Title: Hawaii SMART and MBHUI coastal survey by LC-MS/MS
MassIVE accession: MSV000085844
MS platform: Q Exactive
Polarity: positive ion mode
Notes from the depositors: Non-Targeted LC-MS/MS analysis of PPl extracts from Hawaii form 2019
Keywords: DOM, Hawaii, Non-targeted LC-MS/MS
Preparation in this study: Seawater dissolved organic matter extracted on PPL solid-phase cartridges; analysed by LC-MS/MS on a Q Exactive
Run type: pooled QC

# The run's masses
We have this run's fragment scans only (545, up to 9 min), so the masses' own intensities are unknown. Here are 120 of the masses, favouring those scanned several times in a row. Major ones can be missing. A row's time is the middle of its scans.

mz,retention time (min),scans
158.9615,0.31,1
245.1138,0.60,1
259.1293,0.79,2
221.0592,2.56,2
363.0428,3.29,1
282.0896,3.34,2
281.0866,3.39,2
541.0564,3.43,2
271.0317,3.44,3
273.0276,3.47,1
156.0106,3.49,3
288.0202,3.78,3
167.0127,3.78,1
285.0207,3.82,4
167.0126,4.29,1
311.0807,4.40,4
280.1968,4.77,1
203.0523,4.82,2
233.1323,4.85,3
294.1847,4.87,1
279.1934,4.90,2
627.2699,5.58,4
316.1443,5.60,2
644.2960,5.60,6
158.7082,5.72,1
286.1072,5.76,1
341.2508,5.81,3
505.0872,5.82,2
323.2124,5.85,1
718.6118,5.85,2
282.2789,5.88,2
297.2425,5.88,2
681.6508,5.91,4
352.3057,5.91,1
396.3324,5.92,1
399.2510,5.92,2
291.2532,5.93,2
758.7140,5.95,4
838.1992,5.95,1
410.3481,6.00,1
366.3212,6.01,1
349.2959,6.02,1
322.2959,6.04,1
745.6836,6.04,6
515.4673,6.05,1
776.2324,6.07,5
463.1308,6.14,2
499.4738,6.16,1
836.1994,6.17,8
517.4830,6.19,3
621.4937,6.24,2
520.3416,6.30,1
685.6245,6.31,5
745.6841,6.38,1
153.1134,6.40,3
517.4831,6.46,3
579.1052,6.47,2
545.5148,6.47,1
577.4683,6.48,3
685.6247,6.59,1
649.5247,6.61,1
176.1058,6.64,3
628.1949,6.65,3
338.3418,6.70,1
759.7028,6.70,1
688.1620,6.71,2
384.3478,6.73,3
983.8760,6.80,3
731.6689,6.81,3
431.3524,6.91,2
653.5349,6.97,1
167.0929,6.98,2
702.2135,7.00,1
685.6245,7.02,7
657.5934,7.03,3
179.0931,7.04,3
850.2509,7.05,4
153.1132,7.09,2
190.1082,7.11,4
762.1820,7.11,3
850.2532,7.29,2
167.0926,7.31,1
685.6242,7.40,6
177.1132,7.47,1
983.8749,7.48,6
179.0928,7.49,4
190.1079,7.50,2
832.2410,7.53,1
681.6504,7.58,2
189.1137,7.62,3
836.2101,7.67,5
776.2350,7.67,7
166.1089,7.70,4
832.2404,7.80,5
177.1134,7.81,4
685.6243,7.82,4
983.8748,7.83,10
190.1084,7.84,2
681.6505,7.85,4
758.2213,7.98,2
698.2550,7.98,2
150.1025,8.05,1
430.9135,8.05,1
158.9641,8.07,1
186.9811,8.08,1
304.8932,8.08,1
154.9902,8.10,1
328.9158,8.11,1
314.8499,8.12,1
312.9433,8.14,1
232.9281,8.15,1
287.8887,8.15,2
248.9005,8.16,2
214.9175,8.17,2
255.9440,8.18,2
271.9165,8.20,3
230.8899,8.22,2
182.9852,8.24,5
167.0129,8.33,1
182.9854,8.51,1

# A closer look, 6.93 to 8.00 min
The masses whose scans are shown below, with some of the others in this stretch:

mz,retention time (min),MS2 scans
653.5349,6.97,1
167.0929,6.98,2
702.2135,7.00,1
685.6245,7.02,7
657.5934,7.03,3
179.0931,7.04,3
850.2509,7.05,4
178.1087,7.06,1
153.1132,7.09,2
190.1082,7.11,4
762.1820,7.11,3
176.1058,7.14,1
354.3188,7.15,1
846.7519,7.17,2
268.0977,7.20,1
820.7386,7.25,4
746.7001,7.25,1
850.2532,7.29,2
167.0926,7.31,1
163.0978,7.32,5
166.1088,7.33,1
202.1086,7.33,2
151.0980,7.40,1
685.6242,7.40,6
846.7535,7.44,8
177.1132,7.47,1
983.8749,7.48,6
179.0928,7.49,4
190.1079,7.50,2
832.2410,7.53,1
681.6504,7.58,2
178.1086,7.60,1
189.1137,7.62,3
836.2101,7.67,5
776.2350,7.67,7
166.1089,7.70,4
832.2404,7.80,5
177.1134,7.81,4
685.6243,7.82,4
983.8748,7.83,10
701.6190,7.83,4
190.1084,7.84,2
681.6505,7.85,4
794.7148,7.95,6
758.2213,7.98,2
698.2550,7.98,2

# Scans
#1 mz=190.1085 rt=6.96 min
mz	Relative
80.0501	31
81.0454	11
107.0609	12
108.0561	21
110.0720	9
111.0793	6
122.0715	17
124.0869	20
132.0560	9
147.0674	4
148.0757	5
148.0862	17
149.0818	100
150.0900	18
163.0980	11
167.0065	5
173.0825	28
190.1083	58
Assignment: The ion is C9H12N5+. (p = 0.99).
Assigned peaks:
  80.0501 C5H6N+
  81.0454 C4H5N2+
  107.0609 C6H7N2+
  108.0561 C5H6N3+
  110.0720 C5H8N3+
  122.0715 C6H8N3+
  124.0869 C6H10N3+
  132.0560 C7H6N3+
  147.0674 C7H7N4+
  149.0818 C7H9N4+
  150.0900 C7H10N4+•
  163.0980 C8H11N4+
  173.0825 C9H9N4+
  190.1083 precursor

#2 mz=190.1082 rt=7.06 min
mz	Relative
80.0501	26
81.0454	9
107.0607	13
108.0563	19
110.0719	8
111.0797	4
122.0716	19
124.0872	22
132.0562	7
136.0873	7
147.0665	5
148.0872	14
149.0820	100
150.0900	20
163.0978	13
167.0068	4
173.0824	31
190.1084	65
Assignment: The ion is C9H12N5+. (p = 0.99).
Assigned peaks:
  80.0501 C5H6N+
  81.0454 C4H5N2+
  107.0607 C6H7N2+
  108.0563 C5H6N3+
  110.0719 C5H8N3+
  122.0716 C6H8N3+
  124.0872 C6H10N3+
  132.0562 C7H6N3+
  136.0873 C7H10N3+
  147.0665 C7H7N4+
  148.0872 C8H10N3+
  149.0820 C7H9N4+
  150.0900 C7H10N4+•
  163.0978 C8H11N4+
  173.0824 C9H9N4+
  190.1084 precursor

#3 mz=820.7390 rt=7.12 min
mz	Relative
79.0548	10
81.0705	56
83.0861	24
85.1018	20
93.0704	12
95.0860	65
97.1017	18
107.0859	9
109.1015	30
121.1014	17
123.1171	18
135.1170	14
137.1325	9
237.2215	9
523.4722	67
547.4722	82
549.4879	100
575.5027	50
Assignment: Level 3: TG 48:2 | C51H94O6 | [M+NH4]+. Sum composition; the individual chains are not resolved.
Assigned peaks:
  79.0548 C6H7+
  81.0705 C6H9+
  83.0861 C6H11+
  85.1018 C6H13+
  93.0704 C7H9+
  95.0860 C7H11+
  97.1017 C7H13+
  107.0859 C8H11+
  109.1015 C8H13+
  121.1014 C9H13+
  123.1171 C9H15+
  135.1170 C10H15+
  137.1325 C10H17+
  237.2215 C16H29O+
  523.4722 C33H63O4+
  547.4722 C35H63O4+
  549.4879 C35H65O4+
  575.5027 C37H67O4+

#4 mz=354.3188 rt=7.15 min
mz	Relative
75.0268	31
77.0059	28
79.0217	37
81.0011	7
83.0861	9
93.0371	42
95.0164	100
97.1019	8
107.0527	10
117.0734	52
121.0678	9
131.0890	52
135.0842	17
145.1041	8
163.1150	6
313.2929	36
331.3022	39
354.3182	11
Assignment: Fragments with one fitting formula: 97.1019 C7H13+, 83.0861 C6H11+.

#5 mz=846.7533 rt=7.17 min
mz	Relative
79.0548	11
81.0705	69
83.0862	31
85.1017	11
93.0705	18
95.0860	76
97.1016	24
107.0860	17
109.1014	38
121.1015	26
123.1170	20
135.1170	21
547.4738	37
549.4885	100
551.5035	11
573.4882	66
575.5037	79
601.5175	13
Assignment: [M+NH4]+ of TG 50:3, C53H96O6 (rule-based lipid annotation).
Assigned peaks:
  79.0548 C6H7+
  81.0705 C6H9+
  83.0862 C6H11+
  85.1017 C6H13+
  93.0705 C7H9+
  95.0860 C7H11+
  97.1016 C7H13+
  107.0860 C8H11+
  109.1014 C8H13+
  121.1015 C9H13+
  123.1170 C9H15+
  135.1170 C10H15+
  547.4738 C35H63O4+
  549.4885 C35H65O4+
  551.5035 C35H67O4+
  573.4882 C37H65O4+
  575.5037 C37H67O4+

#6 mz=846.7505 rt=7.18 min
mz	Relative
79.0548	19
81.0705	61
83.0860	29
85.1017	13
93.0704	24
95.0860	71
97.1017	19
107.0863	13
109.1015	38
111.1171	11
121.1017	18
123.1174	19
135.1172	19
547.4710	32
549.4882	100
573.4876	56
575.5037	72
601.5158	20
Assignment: Lipid: TG 50:3 (C53H96O6, [M+NH4]+).
Assigned peaks:
  79.0548 C6H7+
  81.0705 C6H9+
  83.0860 C6H11+
  85.1017 C6H13+
  93.0704 C7H9+
  95.0860 C7H11+
  97.1017 C7H13+
  107.0863 C8H11+
  109.1015 C8H13+
  111.1171 C8H15+
  121.1017 C9H13+
  123.1174 C9H15+
  135.1172 C10H15+
  547.4710 C35H63O4+
  549.4882 C35H65O4+
  573.4876 C37H65O4+
  575.5037 C37H67O4+

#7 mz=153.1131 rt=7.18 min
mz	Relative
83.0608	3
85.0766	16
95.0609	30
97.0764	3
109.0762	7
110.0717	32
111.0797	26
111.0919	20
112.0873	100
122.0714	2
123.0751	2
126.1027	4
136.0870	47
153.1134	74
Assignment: The ion is C7H13N4+. (p = 1.00).
Assigned peaks:
  85.0766 C4H9N2+
  95.0609 C5H7N2+
  109.0762 C6H9N2+
  110.0717 C5H8N3+
  111.0919 C6H11N2+
  112.0873 C5H10N3+
  126.1027 C6H12N3+
  136.0870 C7H10N3+
  153.1134 precursor

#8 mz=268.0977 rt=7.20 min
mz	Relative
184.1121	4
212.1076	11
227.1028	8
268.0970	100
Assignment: The ion is C16H14NO3+. (p = 0.99).
Assigned peaks:
  184.1121 C13H14N+
  212.1076 C14H14NO+
  268.0970 precursor

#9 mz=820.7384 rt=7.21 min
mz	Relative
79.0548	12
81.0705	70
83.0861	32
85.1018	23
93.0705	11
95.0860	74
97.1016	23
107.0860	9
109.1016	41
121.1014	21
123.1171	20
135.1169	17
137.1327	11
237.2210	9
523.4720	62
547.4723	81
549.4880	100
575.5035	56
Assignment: Lipid: TG 48:2 (C51H94O6, [M+NH4]+). Sum composition; the individual chains are not resolved.
Assigned peaks:
  79.0548 C6H7+
  81.0705 C6H9+
  83.0861 C6H11+
  85.1018 C6H13+
  93.0705 C7H9+
  95.0860 C7H11+
  97.1016 C7H13+
  107.0860 C8H11+
  109.1016 C8H13+
  121.1014 C9H13+
  123.1171 C9H15+
  135.1169 C10H15+
  137.1327 C10H17+
  237.2210 C16H29O+
  523.4720 C33H63O4+
  547.4723 C35H63O4+
  549.4880 C35H65O4+
  575.5035 C37H67O4+

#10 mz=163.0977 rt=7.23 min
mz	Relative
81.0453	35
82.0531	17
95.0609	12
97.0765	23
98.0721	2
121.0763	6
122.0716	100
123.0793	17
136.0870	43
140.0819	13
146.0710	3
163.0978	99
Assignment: The ion is C8H11N4+. (p = 1.00).
Assigned peaks:
  81.0453 C4H5N2+
  95.0609 C5H7N2+
  97.0765 C5H9N2+
  121.0763 C7H9N2+
  122.0716 C6H8N3+
  123.0793 C6H9N3+•
  136.0870 C7H10N3+
  163.0978 precursor

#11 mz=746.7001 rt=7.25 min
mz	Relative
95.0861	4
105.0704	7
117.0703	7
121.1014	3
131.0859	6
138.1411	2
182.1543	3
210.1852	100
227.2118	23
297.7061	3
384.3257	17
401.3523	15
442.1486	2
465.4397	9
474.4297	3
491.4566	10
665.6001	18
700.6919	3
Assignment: Fragments with one fitting formula: 131.0859 C10H11+, 117.0703 C9H9+, 105.0704 C8H9+.

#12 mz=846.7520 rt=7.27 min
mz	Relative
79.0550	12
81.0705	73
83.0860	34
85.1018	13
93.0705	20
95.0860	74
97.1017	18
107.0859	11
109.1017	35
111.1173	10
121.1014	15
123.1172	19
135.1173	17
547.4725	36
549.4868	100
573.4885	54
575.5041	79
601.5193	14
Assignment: Lipid: TG 50:3 (C53H96O6, [M+NH4]+). Only the total of carbons and double bonds is known.
Assigned peaks:
  79.0550 C6H7+
  81.0705 C6H9+
  83.0860 C6H11+
  85.1018 C6H13+
  93.0705 C7H9+
  95.0860 C7H11+
  97.1017 C7H13+
  107.0859 C8H11+
  109.1017 C8H13+
  111.1173 C8H15+
  121.1014 C9H13+
  123.1172 C9H15+
  135.1173 C10H15+
  547.4725 C35H63O4+
  549.4868 C35H65O4+
  573.4885 C37H65O4+
  575.5041 C37H67O4+
  601.5193 C39H69O4+

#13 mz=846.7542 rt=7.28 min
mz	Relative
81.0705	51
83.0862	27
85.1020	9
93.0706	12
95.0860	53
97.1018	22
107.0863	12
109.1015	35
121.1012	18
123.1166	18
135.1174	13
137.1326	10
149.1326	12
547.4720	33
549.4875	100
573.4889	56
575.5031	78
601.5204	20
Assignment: Lipid: TG 50:3 (C53H96O6, [M+NH4]+).
Assigned peaks:
  81.0705 C6H9+
  83.0862 C6H11+
  85.1020 C6H13+
  93.0706 C7H9+
  95.0860 C7H11+
  97.1018 C7H13+
  107.0863 C8H11+
  109.1015 C8H13+
  121.1012 C9H13+
  123.1166 C9H15+
  135.1174 C10H15+
  137.1326 C10H17+
  149.1326 C11H17+
  547.4720 C35H63O4+
  549.4875 C35H65O4+
  573.4889 C37H65O4+
  575.5031 C37H67O4+
  601.5204 C39H69O4+

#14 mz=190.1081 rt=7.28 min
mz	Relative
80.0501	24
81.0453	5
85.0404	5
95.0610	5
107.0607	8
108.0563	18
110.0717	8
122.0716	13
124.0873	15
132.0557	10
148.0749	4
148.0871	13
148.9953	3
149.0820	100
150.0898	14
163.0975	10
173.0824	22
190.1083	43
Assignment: The ion is C9H12N5+. (p = 0.99).
Assigned peaks:
  80.0501 C5H6N+
  81.0453 C4H5N2+
  95.0610 C5H7N2+
  107.0607 C6H7N2+
  108.0563 C5H6N3+
  110.0717 C5H8N3+
  122.0716 C6H8N3+
  124.0873 C6H10N3+
  132.0557 C7H6N3+
  148.0871 C8H10N3+
  149.0820 C7H9N4+
  150.0898 C7H10N4+•
  163.0975 C8H11N4+
  173.0824 C9H9N4+
  190.1083 precursor

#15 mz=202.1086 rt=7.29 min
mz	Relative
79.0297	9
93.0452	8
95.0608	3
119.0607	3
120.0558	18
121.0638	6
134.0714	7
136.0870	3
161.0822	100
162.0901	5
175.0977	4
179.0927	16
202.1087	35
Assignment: The ion is C10H12N5+. (p = 1.00).
Assigned peaks:
  79.0297 C4H3N2+
  93.0452 C5H5N2+
  120.0558 C6H6N3+
  134.0714 C7H8N3+
  161.0822 C8H9N4+
  175.0977 C9H11N4+
  202.1087 precursor

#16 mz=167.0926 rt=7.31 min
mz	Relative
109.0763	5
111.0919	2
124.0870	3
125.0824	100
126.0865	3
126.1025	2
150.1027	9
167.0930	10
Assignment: Ion C7H11N4O+, likely [M+H]+ of C7H10N4O; structure open. (p = 0.95). Likely class: Organonitrogen compounds.
Assigned peaks:
  109.0763 C6H9N2+
  125.0824 C5H9N4+
  167.0930 precursor
Structure candidates for C7H10N4O [M+H]+, most likely first:
  CC(=O)Nc1nc(C)nc(C)n1 (in silico) (0.06)
  CC(=O)Nc1nnc(C)c(C)n1 (in silico) (0.05)
  N-[6-(methylamino)pyrimidin-4-yl]acetamide, CNc1cc(NC(C)=O)ncn1 (0.04)
  something else (0.85)

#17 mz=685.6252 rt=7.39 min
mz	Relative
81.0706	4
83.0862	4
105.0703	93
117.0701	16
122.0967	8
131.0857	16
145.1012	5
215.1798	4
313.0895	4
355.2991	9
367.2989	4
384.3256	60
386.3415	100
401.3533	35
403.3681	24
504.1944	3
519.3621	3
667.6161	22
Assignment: Ion C44H81N2O3+, likely [M+H]+ of C44H80N2O3; structure open. (p = 0.83).
Assigned peaks:
  105.0703 C8H9+
  117.0701 C9H9+
  122.0967 C8H12N+
  131.0857 C10H11+
  145.1012 C11H13+
  355.2991 C25H39O+
  384.3256 C26H42NO+
  386.3415 C26H44NO+
  401.3533 C26H45N2O+
  403.3681 C26H47N2O+
  667.6161 C44H79N2O2+

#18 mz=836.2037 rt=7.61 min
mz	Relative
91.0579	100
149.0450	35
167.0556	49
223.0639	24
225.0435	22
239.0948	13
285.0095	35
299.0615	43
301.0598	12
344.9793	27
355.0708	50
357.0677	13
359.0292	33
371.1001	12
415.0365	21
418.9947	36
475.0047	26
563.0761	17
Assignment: Likely siloxane background ion. (p = 0.95)

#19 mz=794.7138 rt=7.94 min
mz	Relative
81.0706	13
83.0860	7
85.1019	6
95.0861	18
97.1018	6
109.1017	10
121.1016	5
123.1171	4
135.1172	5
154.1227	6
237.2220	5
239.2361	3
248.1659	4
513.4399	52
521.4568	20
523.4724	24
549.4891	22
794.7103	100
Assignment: Fragments with one fitting formula: 135.1172 C10H15+, 123.1171 C9H15+, 121.1016 C9H13+, 109.1017 C8H13+, 97.1018 C7H13+, 95.0861 C7H11+, 85.1019 C6H13+, 83.0860 C6H11+, 81.0706 C6H9+.

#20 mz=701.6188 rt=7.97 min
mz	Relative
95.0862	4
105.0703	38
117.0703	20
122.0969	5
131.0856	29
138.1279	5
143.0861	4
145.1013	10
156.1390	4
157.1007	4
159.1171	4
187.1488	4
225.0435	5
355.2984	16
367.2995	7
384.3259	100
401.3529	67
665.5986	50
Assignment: Tentatively CCCCCCC(O)CCCCCCCCCCC(=O)NCc1cccc(CNC(=O)CCCCCCCCCCC(O)CCCCCC)c1 or a related isomer (C44H80N2O4, [M+H]+). (p = 0.52).
Assigned peaks:
  105.0703 C8H9+
  117.0703 C9H9+
  122.0969 C8H12N+
  131.0856 C10H11+
  138.1279 C9H16N+
  143.0861 C11H11+
  145.1013 C11H13+
  156.1390 C9H18NO+
  159.1171 C12H15+
  187.1488 C14H19+
  355.2984 C20H39N2O3+
  367.2995 C26H39O+
  384.3259 C26H42NO+
  401.3529 C26H45N2O+
  665.5986 C44H77N2O2+

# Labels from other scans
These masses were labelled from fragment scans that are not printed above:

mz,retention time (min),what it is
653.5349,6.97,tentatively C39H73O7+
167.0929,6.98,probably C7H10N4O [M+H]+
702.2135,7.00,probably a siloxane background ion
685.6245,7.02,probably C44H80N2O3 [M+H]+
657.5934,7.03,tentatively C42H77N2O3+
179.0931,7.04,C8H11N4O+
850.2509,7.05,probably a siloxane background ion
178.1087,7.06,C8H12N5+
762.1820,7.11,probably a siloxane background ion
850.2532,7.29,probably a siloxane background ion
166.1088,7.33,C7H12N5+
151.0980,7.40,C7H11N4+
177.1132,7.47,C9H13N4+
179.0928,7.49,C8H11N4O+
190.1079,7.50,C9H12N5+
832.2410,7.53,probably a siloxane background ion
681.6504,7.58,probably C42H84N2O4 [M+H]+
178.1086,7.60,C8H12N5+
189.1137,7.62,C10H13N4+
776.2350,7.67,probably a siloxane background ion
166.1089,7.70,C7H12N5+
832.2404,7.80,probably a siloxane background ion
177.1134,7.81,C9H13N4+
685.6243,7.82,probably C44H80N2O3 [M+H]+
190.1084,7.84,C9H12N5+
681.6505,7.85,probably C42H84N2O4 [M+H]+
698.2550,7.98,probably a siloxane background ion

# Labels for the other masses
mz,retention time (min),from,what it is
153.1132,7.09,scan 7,C7H13N4+
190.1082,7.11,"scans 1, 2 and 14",C9H12N5+
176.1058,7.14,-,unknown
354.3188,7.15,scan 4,unknown
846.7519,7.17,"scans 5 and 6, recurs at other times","TG 50:3, C53H96O6 [M+NH4]+ (perhaps background, or a peak's tail)"
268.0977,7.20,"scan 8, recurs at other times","C16H14NO3+ (perhaps background, or a peak's tail)"
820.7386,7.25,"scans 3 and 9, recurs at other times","TG 48:2, C51H94O6 [M+NH4]+ (perhaps background, or a peak's tail)"
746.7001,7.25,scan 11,unknown
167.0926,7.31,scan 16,probably C7H10N4O [M+H]+
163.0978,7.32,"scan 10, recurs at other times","C8H11N4+ (perhaps background, or a peak's tail)"
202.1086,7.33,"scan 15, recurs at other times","C10H12N5+ (perhaps background, or a peak's tail)"
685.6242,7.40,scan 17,probably C44H80N2O3 [M+H]+
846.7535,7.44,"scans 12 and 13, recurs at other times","TG 50:3, C53H96O6 [M+NH4]+ (perhaps background, or a peak's tail)"
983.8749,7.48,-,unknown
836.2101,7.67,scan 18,probably a siloxane background ion
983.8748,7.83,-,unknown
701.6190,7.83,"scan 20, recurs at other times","tentatively CCCCCCC(O)CCCCCCCCCCC(=O)NCc1cccc(CNC(=O)CCCCCCCCCCC(O)CCCCCC)c1 or an isomer, C44H80N2O4 [M+H]+, usually a lab contaminant (perhaps background, or a peak's tail)"
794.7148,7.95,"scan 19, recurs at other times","unknown (perhaps background, or a peak's tail)"
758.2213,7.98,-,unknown